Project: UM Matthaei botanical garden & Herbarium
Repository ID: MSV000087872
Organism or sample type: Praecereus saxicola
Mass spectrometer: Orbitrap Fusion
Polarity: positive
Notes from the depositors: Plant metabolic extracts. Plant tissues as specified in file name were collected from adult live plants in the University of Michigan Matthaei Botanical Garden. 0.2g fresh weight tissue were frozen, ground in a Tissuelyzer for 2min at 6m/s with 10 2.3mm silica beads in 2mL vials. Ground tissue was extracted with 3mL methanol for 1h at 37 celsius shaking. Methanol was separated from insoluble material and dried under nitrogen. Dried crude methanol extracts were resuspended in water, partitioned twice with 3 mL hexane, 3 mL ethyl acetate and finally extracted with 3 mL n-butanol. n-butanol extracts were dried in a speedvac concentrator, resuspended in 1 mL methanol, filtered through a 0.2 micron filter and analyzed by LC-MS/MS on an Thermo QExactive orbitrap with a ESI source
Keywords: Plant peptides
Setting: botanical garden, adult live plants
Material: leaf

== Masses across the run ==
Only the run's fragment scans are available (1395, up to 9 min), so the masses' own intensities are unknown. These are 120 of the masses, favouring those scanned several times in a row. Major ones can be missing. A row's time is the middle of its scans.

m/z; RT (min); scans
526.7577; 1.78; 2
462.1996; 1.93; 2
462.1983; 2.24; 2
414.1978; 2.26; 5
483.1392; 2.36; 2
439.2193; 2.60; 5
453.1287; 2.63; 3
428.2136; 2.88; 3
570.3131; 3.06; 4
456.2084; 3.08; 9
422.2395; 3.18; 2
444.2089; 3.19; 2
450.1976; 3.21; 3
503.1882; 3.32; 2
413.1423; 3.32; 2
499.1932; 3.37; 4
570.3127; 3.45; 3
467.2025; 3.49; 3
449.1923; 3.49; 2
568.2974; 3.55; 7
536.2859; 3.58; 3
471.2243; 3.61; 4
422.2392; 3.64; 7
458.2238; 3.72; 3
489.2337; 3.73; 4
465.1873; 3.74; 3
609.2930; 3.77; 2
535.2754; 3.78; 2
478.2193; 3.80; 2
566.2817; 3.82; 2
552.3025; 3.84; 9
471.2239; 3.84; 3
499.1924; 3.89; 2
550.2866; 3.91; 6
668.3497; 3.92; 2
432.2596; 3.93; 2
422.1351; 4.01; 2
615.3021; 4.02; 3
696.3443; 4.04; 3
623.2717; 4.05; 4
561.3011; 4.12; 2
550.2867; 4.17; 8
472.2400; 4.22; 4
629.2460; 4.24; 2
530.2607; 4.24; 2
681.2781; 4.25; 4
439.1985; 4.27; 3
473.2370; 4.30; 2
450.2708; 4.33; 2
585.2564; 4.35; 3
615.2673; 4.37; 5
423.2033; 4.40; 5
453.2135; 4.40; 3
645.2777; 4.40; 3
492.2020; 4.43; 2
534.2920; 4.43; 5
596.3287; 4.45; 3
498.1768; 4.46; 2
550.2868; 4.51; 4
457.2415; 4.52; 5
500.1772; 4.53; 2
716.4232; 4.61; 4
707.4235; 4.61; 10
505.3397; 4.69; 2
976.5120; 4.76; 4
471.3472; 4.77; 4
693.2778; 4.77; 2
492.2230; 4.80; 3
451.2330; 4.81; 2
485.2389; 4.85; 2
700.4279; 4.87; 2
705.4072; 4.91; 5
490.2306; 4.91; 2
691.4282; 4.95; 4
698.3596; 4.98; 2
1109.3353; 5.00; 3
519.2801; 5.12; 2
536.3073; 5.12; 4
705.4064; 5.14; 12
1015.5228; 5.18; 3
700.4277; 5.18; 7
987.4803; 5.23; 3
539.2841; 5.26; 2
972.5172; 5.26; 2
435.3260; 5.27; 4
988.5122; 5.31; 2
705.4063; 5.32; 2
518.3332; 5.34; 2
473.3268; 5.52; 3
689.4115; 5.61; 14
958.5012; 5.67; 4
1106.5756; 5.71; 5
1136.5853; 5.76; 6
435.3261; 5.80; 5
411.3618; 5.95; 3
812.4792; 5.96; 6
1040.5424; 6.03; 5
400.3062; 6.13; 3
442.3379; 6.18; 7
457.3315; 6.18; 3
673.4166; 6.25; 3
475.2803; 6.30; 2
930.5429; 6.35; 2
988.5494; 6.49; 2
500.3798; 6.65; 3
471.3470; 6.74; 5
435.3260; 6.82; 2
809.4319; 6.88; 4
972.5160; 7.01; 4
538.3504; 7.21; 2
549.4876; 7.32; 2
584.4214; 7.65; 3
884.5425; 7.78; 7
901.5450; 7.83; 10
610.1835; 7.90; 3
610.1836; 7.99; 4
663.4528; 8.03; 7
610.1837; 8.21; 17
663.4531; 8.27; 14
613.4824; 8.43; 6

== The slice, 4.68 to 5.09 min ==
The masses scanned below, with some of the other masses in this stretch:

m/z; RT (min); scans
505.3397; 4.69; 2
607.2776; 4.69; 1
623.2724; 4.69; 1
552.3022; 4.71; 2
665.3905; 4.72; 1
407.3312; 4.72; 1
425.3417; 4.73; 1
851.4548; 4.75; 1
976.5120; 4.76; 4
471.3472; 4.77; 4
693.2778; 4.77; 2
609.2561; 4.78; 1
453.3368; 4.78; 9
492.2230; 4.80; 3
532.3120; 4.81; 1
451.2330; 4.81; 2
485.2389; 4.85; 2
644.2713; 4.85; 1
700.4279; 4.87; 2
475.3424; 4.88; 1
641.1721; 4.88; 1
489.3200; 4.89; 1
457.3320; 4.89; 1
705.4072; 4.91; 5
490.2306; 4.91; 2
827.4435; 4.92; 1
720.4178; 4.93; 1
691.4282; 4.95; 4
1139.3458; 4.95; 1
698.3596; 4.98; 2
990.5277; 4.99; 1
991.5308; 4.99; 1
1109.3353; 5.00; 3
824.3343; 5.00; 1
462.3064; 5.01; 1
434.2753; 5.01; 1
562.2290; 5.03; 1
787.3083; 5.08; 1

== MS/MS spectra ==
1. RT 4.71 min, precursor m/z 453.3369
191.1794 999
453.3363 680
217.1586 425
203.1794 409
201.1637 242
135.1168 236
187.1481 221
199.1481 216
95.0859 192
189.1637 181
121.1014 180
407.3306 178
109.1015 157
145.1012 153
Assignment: Level 3: related to the [M+H-H2O]+ ion of 3-Hydroxy-11-ursen-28,13-olide, CC1CCC23CCC4(C)C5(C)CCC6C(C)(C)C(O)CCC6(C)C5C=CC4(OC2=O)C3C1C, with +O (+15.9949 Da). That gives C30H45O3+. The link is tentative.
Peaks: 95.0859 C7H11+; 109.1015 C8H13+; 121.1014 C9H13+; 135.1168 C10H15+; 145.1012 C11H13+; 187.1481 C14H19+; 189.1637 C14H21+; 191.1794 C14H23+; 199.1481 C15H19+; 201.1637 C15H21+; 203.1794 C15H23+; 217.1586 C15H21O+; 407.3306 C29H43O+; 453.3363 precursor

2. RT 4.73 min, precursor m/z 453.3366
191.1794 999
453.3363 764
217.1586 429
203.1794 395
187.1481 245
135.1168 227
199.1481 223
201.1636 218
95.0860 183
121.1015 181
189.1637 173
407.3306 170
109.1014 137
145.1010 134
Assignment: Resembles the [M+H-H2O]+ spectrum of 3-Hydroxy-11-ursen-28,13-olide (CC1CCC23CCC4(C)C5(C)CCC6C(C)(C)C(O)CCC6(C)C5C=CC4(OC2=O)C3C1C, m/z 437.3414); the precursor differs by +O. Ion formula C30H45O3+. The formula is firmer than the structure.
Peaks: 95.0860 C7H11+; 109.1014 C8H13+; 121.1015 C9H13+; 135.1168 C10H15+; 145.1010 C11H13+; 187.1481 C14H19+; 189.1637 C14H21+; 191.1794 C14H23+; 199.1481 C15H19+; 201.1636 C15H21+; 203.1794 C15H23+; 217.1586 C15H21O+; 407.3306 C29H43O+; 453.3363 precursor

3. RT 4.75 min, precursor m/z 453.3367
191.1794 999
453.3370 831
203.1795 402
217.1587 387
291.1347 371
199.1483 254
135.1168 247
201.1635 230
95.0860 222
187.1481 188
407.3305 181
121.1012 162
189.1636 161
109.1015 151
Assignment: The ion is C30H45O3+. (p = 1.00).
Peaks: 95.0860 C7H11+; 109.1015 C8H13+; 121.1012 C9H13+; 135.1168 C10H15+; 187.1481 C14H19+; 189.1636 C14H21+; 191.1794 C14H23+; 199.1483 C15H19+; 201.1635 C15H21+; 203.1795 C15H23+; 217.1587 C15H21O+; 407.3305 C29H43O+; 453.3370 precursor

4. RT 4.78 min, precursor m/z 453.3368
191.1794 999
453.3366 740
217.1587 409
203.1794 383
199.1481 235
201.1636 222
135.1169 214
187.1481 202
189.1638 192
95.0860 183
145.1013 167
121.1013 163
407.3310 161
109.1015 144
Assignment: Level 3: related to the [M+H-H2O]+ ion of 3-Hydroxy-11-ursen-28,13-olide, CC1CCC23CCC4(C)C5(C)CCC6C(C)(C)C(O)CCC6(C)C5C=CC4(OC2=O)C3C1C, with +O (+15.9949 Da). That gives C30H45O3+. The link is tentative.
Peaks: 95.0860 C7H11+; 109.1015 C8H13+; 121.1013 C9H13+; 135.1169 C10H15+; 145.1013 C11H13+; 187.1481 C14H19+; 189.1638 C14H21+; 191.1794 C14H23+; 199.1481 C15H19+; 201.1636 C15H21+; 203.1794 C15H23+; 217.1587 C15H21O+; 407.3310 C29H43O+; 453.3366 precursor

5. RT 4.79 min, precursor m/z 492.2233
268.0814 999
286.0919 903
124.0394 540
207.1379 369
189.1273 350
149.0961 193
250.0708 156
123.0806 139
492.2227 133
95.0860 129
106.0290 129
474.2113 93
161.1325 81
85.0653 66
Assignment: The ion is C25H34NO9+. (p = 0.94).
Peaks: 85.0653 C5H9O+; 95.0860 C7H11+; 106.0290 C6H4NO+; 123.0806 C8H11O+; 124.0394 C6H6NO2+; 149.0961 C10H13O+; 161.1325 C12H17+; 189.1273 C13H17O+; 207.1379 C13H19O2+; 250.0708 C12H12NO5+; 268.0814 C12H14NO6+; 286.0919 C12H16NO7+; 474.2113 C25H32NO8+; 492.2227 precursor

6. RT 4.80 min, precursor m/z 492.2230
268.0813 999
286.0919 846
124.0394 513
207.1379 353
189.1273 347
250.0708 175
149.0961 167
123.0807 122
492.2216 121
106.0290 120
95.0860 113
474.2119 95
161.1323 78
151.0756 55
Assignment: The ion is C25H34NO9+. (p = 0.94).
Peaks: 95.0860 C7H11+; 106.0290 C6H4NO+; 123.0807 C8H11O+; 124.0394 C6H6NO2+; 149.0961 C10H13O+; 151.0756 C9H11O2+; 161.1323 C12H17+; 189.1273 C13H17O+; 207.1379 C13H19O2+; 250.0708 C12H12NO5+; 268.0813 C12H14NO6+; 286.0919 C12H16NO7+; 474.2119 C25H32NO8+; 492.2216 precursor

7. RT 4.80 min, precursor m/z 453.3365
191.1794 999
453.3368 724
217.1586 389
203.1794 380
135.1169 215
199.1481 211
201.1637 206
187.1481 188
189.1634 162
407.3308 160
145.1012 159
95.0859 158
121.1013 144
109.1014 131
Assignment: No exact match. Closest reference: Oleanolic acid, CC1(C)CCC2(C(=O)O)CCC3(C)C(=CCC4C5(C)CCC(O)C(C)(C)C5CCC43C)C2C1 ([M+H-H2O]+ 439.3571), shifted by +13.9793 (+O -H2). That gives C30H45O3+. The link is tentative.
Peaks: 95.0859 C7H11+; 109.1014 C8H13+; 121.1013 C9H13+; 135.1169 C10H15+; 187.1481 C14H19+; 189.1634 C14H21+; 191.1794 C14H23+; 201.1637 C15H21+; 203.1794 C15H23+; 217.1586 C15H21O+; 407.3308 C29H43O+; 453.3368 precursor

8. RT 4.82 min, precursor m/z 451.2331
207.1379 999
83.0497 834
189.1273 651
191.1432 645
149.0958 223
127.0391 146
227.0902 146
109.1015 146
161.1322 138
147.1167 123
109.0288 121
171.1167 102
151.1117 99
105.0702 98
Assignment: Ion formula probably C24H35O8+. (p = 0.51).
Peaks: 83.0497 C5H7O+; 105.0702 C8H9+; 109.0288 C6H5O2+; 109.1015 C8H13+; 127.0391 C6H7O3+; 147.1167 C11H15+; 149.0958 C10H13O+; 151.1117 C10H15O+; 161.1322 C12H17+; 171.1167 C13H15+; 189.1273 C13H17O+; 191.1432 C13H19O+; 207.1379 C13H19O2+

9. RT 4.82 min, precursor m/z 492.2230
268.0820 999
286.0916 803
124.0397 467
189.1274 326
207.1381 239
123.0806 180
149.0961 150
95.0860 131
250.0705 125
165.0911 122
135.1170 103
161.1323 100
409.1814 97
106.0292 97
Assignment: The ion is C25H34NO9+. (p = 0.94).
Peaks: 95.0860 C7H11+; 106.0292 C6H4NO+; 123.0806 C8H11O+; 124.0397 C6H6NO2+; 135.1170 C10H15+; 149.0961 C10H13O+; 161.1323 C12H17+; 165.0911 C10H13O2+; 189.1274 C13H17O+; 207.1381 C13H19O2+; 250.0705 C12H12NO5+; 268.0820 C12H14NO6+; 286.0916 C12H16NO7+

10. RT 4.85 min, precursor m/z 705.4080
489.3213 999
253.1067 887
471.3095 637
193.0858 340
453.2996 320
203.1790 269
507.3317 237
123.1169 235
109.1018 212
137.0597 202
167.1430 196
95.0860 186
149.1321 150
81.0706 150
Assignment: Small ions: 167.1430 C11H19O+, 149.1321 C11H17+, 137.0597 C8H9O2+, 123.1169 C9H15+, 95.0860 C7H11+. Formula: undetermined. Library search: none.

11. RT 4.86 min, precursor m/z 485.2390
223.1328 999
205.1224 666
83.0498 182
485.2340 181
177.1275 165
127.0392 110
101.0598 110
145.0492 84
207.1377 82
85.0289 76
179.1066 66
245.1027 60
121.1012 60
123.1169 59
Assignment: Small ions: 145.0492 C6H9O4+, 127.0392 C6H7O3+, 123.1169 C9H15+, 121.1012 C9H13+, 101.0598 C5H9O2+. Ranked ion formulas (unconfirmed): C24H37O10+, score 0.21. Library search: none.

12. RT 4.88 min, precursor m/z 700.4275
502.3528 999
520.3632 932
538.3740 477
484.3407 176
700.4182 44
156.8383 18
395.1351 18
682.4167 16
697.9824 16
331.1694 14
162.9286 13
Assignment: Losses from the precursor: C6H10O5 to 538.3740, C6H12O6 to 520.3632. Ranked ion formulas (unconfirmed): C36H62NO12+, score 0.73. If C36H62NO12+: assigned ions: 538.3740 C30H52NO7+, 520.3632 C30H50NO6+, 502.3528 C30H48NO5+. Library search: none.

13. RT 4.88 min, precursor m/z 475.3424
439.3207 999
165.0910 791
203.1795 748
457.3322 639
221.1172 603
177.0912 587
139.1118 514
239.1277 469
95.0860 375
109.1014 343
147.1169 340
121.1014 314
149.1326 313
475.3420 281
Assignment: Ion formula probably C29H47O5+. This spectrum alone may not be enough to confirm it. (p = 0.60).
Peaks: 95.0860 C7H11+; 109.1014 C8H13+; 121.1014 C9H13+; 139.1118 C9H15O+; 147.1169 C11H15+; 149.1326 C11H17+; 165.0910 C10H13O2+; 177.0912 C11H13O2+; 203.1795 C15H23+; 221.1172 C13H17O3+; 239.1277 C13H19O4+; 439.3207 C29H43O3+; 457.3322 C29H45O4+; 475.3420 precursor

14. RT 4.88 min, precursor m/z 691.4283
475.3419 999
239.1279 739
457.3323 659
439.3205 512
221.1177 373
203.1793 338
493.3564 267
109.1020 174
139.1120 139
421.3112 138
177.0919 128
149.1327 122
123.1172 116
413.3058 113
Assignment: Small ions: 149.1327 C11H17+, 139.1120 C9H15O+, 123.1172 C9H15+. Formula: undetermined. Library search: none.

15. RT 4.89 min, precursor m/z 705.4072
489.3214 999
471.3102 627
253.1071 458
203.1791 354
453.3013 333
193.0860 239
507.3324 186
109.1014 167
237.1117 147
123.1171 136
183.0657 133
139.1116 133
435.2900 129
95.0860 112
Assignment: Small ions: 139.1116 C9H15O+, 123.1171 C9H15+, 109.1014 C8H13+, 95.0860 C7H11+. Formula: undetermined. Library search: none.

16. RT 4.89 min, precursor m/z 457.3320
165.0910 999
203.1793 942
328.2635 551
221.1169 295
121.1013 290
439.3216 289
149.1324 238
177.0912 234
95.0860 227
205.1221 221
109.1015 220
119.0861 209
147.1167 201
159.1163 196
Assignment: Ion formula probably C29H45O4+. (p = 0.53).
Peaks: 95.0860 C7H11+; 109.1015 C8H13+; 119.0861 C9H11+; 121.1013 C9H13+; 147.1167 C11H15+; 149.1324 C11H17+; 159.1163 C12H15+; 165.0910 C10H13O2+; 177.0912 C11H13O2+; 203.1793 C15H23+; 205.1221 C13H17O2+; 221.1169 C13H17O3+; 439.3216 C29H43O3+

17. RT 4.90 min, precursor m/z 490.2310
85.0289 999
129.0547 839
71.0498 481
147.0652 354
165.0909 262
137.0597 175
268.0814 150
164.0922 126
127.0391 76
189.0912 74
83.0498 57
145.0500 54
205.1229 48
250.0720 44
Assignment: Small ions: 165.0909 C10H13O2+, 164.0922 C6H14NO4+, 147.0652 C6H11O4+, 145.0500 C6H9O4+, 137.0597 C8H9O2+, 129.0547 C6H9O3+, 127.0391 C6H7O3+. Formula: undetermined. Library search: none.

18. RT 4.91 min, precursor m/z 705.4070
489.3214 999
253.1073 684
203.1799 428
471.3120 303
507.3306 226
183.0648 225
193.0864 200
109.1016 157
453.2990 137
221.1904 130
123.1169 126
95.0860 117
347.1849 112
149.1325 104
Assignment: Small ions: 149.1325 C11H17+, 123.1169 C9H15+, 109.1016 C8H13+, 95.0860 C7H11+. Formula: undetermined. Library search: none.

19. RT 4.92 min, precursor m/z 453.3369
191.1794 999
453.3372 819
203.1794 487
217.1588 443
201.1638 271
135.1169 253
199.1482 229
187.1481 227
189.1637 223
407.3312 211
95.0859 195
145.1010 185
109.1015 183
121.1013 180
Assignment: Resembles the [M+H-H2O]+ spectrum of 3-Hydroxy-11-ursen-28,13-olide (CC1CCC23CCC4(C)C5(C)CCC6C(C)(C)C(O)CCC6(C)C5C=CC4(OC2=O)C3C1C, m/z 437.3414); the precursor differs by +O. Ion formula C30H45O3+. The formula is firmer than the structure.
Peaks: 95.0859 C7H11+; 109.1015 C8H13+; 121.1013 C9H13+; 135.1169 C10H15+; 145.1010 C11H13+; 187.1481 C14H19+; 189.1637 C14H21+; 191.1794 C14H23+; 199.1482 C15H19+; 201.1638 C15H21+; 203.1794 C15H23+; 217.1588 C15H21O+; 407.3312 C29H43O+; 453.3372 precursor

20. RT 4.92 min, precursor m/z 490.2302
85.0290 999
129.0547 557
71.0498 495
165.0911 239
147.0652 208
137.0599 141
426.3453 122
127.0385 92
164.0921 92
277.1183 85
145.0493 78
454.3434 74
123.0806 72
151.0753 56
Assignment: [M+NH4]+ of C22H32O11; a weak lead is Eugenol rutinoside, C=CCc1ccc(OC2OC(COC3OC(C)C(O)C(O)C3O)C(O)C(O)C2O)c(OC)c1 or something close to it. (p = 0.52).
Peaks: 71.0498 C4H7O+; 85.0290 C4H5O2+; 123.0806 C8H11O+; 127.0385 C6H7O3+; 129.0547 C6H9O3+; 137.0599 C8H9O2+; 145.0493 C6H9O4+; 147.0652 C6H11O4+; 151.0753 C9H11O2+; 164.0921 C6H14NO4+; 165.0911 C10H13O2+
Ranked candidates for C22H32O11 [M+NH4]+: Eugenol rutinoside, C=CCc1ccc(OC2OC(COC3OC(C)C(O)C(O)C3O)C(O)C(O)C2O)c(OC)c1 (35%); none of these (65%)

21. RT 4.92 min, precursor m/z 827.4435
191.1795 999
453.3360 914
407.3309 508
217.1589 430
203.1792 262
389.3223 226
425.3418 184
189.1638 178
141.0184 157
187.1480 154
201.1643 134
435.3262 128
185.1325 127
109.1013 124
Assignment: [M+H]+ of C42H66O16; a weak lead is CC1(C)CCC2(C(=O)OC3OC(CO)C(O)C(O)C3O)CCC3(C)C(=CCC4C5(C)CCC(OC6OC(C(=O)O)C(O)C(O)C6O)C(CO)(CO)C5CCC43C)C2C1 or something close to it. (p = 0.58). Class: Prenol lipids.
Peaks: 109.1013 C8H13+; 141.0184 C6H5O4+; 185.1325 C14H17+; 187.1480 C14H19+; 189.1638 C14H21+; 191.1795 C14H23+; 201.1643 C15H21+; 203.1792 C15H23+; 217.1589 C15H21O+; 407.3309 C29H43O+; 425.3418 C29H45O2+; 435.3262 C30H43O2+; 453.3360 C30H45O3+

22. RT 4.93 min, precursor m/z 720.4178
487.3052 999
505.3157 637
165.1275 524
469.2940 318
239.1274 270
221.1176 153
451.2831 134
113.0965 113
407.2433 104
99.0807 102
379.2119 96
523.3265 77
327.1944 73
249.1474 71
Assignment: Small ions: 165.1275 C11H17O+, 113.0965 C7H13O+, 99.0807 C6H11O+. Ranked ion formulas (unconfirmed): C39H59N3NaO8+, score 0.23; C36H63KN3O9+, score 0.20. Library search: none.

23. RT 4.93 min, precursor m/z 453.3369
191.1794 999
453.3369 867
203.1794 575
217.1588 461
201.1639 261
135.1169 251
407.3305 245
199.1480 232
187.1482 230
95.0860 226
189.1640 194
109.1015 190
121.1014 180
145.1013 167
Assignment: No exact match. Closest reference: 3-Hydroxy-11-ursen-28,13-olide, CC1CCC23CCC4(C)C5(C)CCC6C(C)(C)C(O)CCC6(C)C5C=CC4(OC2=O)C3C1C ([M+H-H2O]+ 437.3414), shifted by +15.9949 (+O). That gives C30H45O3+. Treat the relationship as a lead only.
Peaks: 95.0860 C7H11+; 109.1015 C8H13+; 121.1014 C9H13+; 135.1169 C10H15+; 145.1013 C11H13+; 187.1482 C14H19+; 189.1640 C14H21+; 191.1794 C14H23+; 199.1480 C15H19+; 201.1639 C15H21+; 203.1794 C15H23+; 217.1588 C15H21O+; 407.3305 C29H43O+; 453.3369 precursor

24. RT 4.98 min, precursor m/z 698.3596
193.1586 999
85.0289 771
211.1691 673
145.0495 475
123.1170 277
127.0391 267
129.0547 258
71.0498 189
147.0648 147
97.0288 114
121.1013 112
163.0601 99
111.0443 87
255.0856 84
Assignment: Likely formula C31H52O16 ([M+NH4]+, ion C31H56NO16+). (p = 0.99).
Peaks: 71.0498 C4H7O+; 85.0289 C4H5O2+; 97.0288 C5H5O2+; 111.0443 C6H7O2+; 121.1013 C9H13+; 123.1170 C9H15+; 127.0391 C6H7O3+; 129.0547 C6H9O3+; 145.0495 C6H9O4+; 147.0648 C6H11O4+; 163.0601 C6H11O5+; 193.1586 C13H21O+; 211.1691 C13H23O2+; 255.0856 C12H15O6+

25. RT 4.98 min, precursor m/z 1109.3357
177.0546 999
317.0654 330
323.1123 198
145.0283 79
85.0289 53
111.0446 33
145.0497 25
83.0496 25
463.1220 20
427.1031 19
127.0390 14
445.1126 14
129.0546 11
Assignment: The ion is C50H61O28+. (p = 0.93). Class: Flavonoids.
Peaks: 85.0289 C4H5O2+; 145.0283 C9H5O2+; 177.0546 C10H9O3+; 317.0654 C16H13O7+; 323.1123 C16H19O7+

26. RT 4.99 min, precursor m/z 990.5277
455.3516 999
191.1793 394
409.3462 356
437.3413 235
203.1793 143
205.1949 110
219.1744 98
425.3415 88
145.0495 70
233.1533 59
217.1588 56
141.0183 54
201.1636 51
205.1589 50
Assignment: [M+NH4]+ of C48H76O20; a weak lead is CC1(C)CCC2(C(=O)OC3OC(CO)C(O)C(O)C3O)CCC3(C)C(=CCC4C5(C)CCC(OC6OC(C(=O)O)C(O)C(O)C6OC6OC(CO)C(O)C(O)C6O)C(C)(CO)C5CCC43C)C2C1 or something close to it. (p = 0.52). Class: Prenol lipids.
Peaks: 141.0183 C6H5O4+; 145.0495 C6H9O4+; 191.1793 C14H23+; 201.1636 C15H21+; 203.1793 C15H23+; 205.1589 C14H21O+; 205.1949 C15H25+; 217.1588 C15H21O+; 219.1744 C15H23O+; 233.1533 C15H21O2+; 409.3462 C29H45O+; 425.3415 C29H45O2+; 437.3413 C30H45O2+; 455.3516 C30H47O3+
Ranked candidates for C48H76O20 [M+NH4]+: CC1(C)CCC2(C(=O)OC3OC(CO)C(O)C(O)C3O)CCC3(C)C(=CCC4C5(C)CCC(OC6OC(C(=O)O)C(O)C(O)C6OC6OC(CO)C(O)C(O)C6O)C(C)(CO)C5CCC43C)C2C1 (10%); CC1(C)CCC2(C(=O)OC3OC(CO)C(O)C(O)C3O)CCC3(C)C(=CCC4C5(C)CCC(OC6OC(C(=O)O)C(O)C(OC7OC(CO)C(O)C(O)C7O)C6O)C(C)(CO)C5CCC43C)C2C1 (3%); none of these (87%)

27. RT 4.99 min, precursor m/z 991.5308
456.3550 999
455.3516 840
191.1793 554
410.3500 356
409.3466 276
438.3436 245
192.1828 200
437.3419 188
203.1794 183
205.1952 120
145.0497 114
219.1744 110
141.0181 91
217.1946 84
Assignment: The ion is C48H80NO20+. The selected precursor is its M+1 isotope peak. (p = 0.96)

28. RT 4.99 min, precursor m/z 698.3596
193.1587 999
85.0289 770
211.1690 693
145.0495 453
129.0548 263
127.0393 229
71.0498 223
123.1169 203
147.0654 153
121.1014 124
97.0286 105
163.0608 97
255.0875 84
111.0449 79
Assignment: Likely formula C31H52O16 ([M+NH4]+, ion C31H56NO16+). (p = 0.99).
Peaks: 71.0498 C4H7O+; 85.0289 C4H5O2+; 97.0286 C5H5O2+; 111.0449 C6H7O2+; 121.1014 C9H13+; 123.1169 C9H15+; 127.0393 C6H7O3+; 129.0548 C6H9O3+; 145.0495 C6H9O4+; 147.0654 C6H11O4+; 163.0608 C6H11O5+; 193.1587 C13H21O+; 211.1690 C13H23O2+

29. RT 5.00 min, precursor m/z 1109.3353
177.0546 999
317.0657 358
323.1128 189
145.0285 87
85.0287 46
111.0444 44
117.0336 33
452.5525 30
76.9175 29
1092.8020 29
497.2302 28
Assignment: The ion is C50H61O28+. (p = 0.93). Class: Flavonoids.
Peaks: 85.0287 C4H5O2+; 111.0444 C6H7O2+; 145.0285 C9H5O2+; 177.0546 C10H9O3+; 317.0657 C16H13O7+; 323.1128 C16H19O7+

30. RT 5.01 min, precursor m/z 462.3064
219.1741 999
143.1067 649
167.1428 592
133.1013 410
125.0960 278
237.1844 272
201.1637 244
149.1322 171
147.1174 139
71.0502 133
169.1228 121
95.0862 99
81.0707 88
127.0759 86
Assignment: Likely formula C23H40O8 ([M+NH4]+, ion C23H44NO8+). (p = 0.81).
Peaks: 81.0707 C6H9+; 95.0862 C7H11+; 125.0960 C8H13O+; 127.0759 C7H11O2+; 133.1013 C10H13+; 143.1067 C8H15O2+; 147.1174 C11H15+; 149.1322 C11H17+; 167.1428 C11H19O+; 169.1228 C10H17O2+; 201.1637 C15H21+; 219.1741 C15H23O+; 237.1844 C15H25O2+

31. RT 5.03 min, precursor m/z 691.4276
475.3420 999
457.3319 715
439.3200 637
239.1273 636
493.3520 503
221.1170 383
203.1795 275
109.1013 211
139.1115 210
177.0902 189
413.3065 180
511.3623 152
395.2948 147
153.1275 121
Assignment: Small ions: 153.1275 C10H17O+, 139.1115 C9H15O+, 109.1013 C8H13+. Ranked ion formulas (unconfirmed): C36H59N4O9+, score 0.14. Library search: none.

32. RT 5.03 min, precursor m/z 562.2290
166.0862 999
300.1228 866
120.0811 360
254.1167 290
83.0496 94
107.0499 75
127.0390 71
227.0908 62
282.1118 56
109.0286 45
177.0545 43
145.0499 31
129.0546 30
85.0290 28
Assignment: Small ions: 166.0862 C9H12NO2+, 127.0390 C6H7O3+, 120.0811 C8H10N+, 83.0496 C5H7O+. Commonly read as 120.0811 (phenylalanine immonium), though other structures fit. Formula: undetermined. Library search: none.

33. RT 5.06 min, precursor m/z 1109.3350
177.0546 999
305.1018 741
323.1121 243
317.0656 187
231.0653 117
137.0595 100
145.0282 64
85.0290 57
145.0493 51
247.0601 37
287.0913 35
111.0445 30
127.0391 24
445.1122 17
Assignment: The ion is C50H61O28+. (p = 0.91). Class: Flavonoids. This scan alone may not settle the call.
Peaks: 85.0290 C4H5O2+; 137.0595 C8H9O2+; 145.0282 C9H5O2+; 145.0493 C6H9O4+; 177.0546 C10H9O3+; 231.0653 C13H11O4+; 305.1018 C16H17O6+; 317.0656 C16H13O7+; 323.1121 C16H19O7+

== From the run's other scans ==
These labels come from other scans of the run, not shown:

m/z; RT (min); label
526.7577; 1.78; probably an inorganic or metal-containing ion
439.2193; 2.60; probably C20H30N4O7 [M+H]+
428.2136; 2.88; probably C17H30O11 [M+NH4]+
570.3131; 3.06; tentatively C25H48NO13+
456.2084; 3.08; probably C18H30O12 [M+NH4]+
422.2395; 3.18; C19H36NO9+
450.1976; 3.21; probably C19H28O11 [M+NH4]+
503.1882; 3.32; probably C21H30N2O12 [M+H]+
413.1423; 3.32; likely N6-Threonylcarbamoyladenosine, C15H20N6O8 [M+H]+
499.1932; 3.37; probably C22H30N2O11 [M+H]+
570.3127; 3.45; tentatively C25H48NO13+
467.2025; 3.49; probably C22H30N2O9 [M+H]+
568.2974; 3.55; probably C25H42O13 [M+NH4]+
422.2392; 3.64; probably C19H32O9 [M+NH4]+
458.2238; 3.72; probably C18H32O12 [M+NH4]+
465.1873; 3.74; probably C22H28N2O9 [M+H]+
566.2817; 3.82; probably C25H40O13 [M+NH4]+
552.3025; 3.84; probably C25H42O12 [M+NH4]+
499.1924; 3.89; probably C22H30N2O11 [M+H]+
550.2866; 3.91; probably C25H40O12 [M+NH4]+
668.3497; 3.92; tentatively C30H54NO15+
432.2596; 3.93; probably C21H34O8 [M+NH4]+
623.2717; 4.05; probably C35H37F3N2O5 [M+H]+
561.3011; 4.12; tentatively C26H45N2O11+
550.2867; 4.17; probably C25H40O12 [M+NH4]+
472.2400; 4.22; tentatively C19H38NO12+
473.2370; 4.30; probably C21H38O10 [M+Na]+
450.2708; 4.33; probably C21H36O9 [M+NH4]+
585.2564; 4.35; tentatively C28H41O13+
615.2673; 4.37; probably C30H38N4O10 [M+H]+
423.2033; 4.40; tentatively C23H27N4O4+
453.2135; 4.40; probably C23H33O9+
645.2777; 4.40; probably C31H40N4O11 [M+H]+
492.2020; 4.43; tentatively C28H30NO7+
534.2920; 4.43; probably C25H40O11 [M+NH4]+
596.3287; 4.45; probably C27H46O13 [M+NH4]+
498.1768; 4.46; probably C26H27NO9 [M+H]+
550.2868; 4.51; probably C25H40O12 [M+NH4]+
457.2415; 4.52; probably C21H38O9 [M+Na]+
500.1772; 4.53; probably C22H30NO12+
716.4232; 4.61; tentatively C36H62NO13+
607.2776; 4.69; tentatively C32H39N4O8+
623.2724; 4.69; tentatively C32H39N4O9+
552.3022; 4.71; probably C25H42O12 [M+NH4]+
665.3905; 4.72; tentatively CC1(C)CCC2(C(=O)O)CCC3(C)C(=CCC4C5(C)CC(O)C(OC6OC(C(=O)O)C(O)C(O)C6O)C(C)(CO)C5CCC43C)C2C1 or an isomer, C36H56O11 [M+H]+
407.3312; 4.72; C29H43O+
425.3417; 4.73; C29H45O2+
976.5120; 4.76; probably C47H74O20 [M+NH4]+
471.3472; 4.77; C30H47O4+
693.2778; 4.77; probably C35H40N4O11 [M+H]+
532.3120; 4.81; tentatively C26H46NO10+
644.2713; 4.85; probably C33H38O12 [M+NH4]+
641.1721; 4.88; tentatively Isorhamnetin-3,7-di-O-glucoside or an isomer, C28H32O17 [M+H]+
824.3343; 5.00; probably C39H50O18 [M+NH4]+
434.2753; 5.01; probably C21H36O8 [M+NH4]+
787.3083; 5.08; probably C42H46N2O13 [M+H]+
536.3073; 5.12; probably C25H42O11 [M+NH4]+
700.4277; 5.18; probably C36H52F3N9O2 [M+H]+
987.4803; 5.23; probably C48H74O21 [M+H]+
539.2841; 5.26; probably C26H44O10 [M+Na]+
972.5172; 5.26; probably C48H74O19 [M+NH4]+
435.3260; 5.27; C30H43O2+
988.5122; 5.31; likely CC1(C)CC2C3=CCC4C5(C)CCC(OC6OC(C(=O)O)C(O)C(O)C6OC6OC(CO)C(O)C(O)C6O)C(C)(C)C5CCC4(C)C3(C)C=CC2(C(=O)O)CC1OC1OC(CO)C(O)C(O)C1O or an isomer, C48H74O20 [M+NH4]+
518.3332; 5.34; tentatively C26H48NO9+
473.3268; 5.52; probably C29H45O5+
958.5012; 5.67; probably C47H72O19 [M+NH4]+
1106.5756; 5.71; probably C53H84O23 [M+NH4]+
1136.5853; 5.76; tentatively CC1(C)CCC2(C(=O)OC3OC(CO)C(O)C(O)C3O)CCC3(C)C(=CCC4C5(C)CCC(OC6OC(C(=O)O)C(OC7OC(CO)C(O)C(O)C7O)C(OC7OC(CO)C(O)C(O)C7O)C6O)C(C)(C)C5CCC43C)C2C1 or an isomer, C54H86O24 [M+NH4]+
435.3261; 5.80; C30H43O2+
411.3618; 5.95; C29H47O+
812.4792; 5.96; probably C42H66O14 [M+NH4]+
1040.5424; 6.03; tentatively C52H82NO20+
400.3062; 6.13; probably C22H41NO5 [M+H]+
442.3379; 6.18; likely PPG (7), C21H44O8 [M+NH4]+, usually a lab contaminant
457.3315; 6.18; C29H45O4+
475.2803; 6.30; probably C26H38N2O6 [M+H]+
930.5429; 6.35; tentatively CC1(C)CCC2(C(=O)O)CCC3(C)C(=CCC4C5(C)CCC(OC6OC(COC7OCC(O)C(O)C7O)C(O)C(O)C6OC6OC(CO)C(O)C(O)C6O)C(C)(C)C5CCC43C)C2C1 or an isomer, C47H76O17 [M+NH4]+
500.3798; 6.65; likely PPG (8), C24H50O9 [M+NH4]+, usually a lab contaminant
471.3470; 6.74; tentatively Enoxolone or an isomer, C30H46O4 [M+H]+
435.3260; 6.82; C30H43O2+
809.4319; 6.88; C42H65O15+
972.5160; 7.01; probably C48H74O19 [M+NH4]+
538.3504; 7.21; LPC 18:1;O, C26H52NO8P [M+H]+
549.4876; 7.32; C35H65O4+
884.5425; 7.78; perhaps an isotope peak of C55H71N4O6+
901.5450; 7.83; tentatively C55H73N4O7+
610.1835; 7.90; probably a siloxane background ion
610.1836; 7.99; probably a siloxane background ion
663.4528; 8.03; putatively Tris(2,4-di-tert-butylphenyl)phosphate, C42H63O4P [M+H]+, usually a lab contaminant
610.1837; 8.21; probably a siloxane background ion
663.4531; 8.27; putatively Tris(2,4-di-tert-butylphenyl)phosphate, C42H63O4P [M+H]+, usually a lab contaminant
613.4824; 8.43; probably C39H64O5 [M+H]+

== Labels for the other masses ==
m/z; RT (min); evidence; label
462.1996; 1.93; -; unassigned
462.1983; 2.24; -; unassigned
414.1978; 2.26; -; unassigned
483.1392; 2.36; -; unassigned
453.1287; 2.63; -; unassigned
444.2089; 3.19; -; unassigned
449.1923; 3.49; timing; probably [M+H-H2O]+ of the molecule that gives 467.2025 (C22H30N2O9)
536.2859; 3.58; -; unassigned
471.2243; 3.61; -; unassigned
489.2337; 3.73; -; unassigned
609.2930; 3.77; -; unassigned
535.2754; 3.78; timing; probably [M+H]+ of the molecule that gives 552.3025 (C25H42O12)
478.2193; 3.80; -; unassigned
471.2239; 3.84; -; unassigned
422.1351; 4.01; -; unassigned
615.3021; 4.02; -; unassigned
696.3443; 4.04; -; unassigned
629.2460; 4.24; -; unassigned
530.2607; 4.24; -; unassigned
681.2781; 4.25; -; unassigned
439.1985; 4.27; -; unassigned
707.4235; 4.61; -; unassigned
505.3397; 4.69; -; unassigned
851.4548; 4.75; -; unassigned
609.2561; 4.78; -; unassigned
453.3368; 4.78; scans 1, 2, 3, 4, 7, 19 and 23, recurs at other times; C30H45O3+ (perhaps background, or a peak's tail)
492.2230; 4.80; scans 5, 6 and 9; C25H34NO9+
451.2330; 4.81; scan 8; tentatively C24H35O8+
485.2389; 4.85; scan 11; unassigned
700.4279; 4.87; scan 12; unassigned
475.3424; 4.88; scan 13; tentatively C29H47O5+
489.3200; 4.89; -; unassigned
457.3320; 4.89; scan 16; tentatively C29H45O4+
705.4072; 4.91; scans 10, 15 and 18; unassigned
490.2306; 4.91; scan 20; tentatively Eugenol rutinoside or an isomer, C22H32O11 [M+NH4]+
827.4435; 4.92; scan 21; tentatively CC1(C)CCC2(C(=O)OC3OC(CO)C(O)C(O)C3O)CCC3(C)C(=CCC4C5(C)CCC(OC6OC(C(=O)O)C(O)C(O)C6O)C(CO)(CO)C5CCC43C)C2C1 or an isomer, C42H66O16 [M+H]+
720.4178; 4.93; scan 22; unassigned
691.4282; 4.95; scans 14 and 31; unassigned
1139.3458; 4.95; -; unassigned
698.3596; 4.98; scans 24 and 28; probably C31H52O16 [M+NH4]+
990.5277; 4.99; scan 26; tentatively CC1(C)CCC2(C(=O)OC3OC(CO)C(O)C(O)C3O)CCC3(C)C(=CCC4C5(C)CCC(OC6OC(C(=O)O)C(O)C(O)C6OC6OC(CO)C(O)C(O)C6O)C(C)(CO)C5CCC43C)C2C1 or an isomer, C48H76O20 [M+NH4]+
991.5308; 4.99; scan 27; perhaps an isotope peak of C48H80NO20+
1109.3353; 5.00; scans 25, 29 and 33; C50H61O28+
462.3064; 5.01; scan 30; probably C23H40O8 [M+NH4]+
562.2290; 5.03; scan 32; unassigned
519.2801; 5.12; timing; probably [M+H]+ of the molecule that gives 536.3073 (C25H42O11)
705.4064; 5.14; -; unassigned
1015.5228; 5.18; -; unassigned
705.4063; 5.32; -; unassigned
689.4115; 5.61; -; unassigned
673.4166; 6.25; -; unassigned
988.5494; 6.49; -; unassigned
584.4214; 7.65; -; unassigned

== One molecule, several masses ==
- At 3.49 min, 2 masses probably come from one molecule, C22H30N2O9: 467.2025 [M+H]+ and 449.1923 [M+H-H2O]+.
- At 3.84 min, 2 masses probably come from one molecule, C25H42O12: 552.3025 [M+NH4]+ and 535.2754 [M+H]+.
- At 5.12 min, 2 masses probably come from one molecule, C25H42O11: 536.3073 [M+NH4]+ and 519.2801 [M+H]+.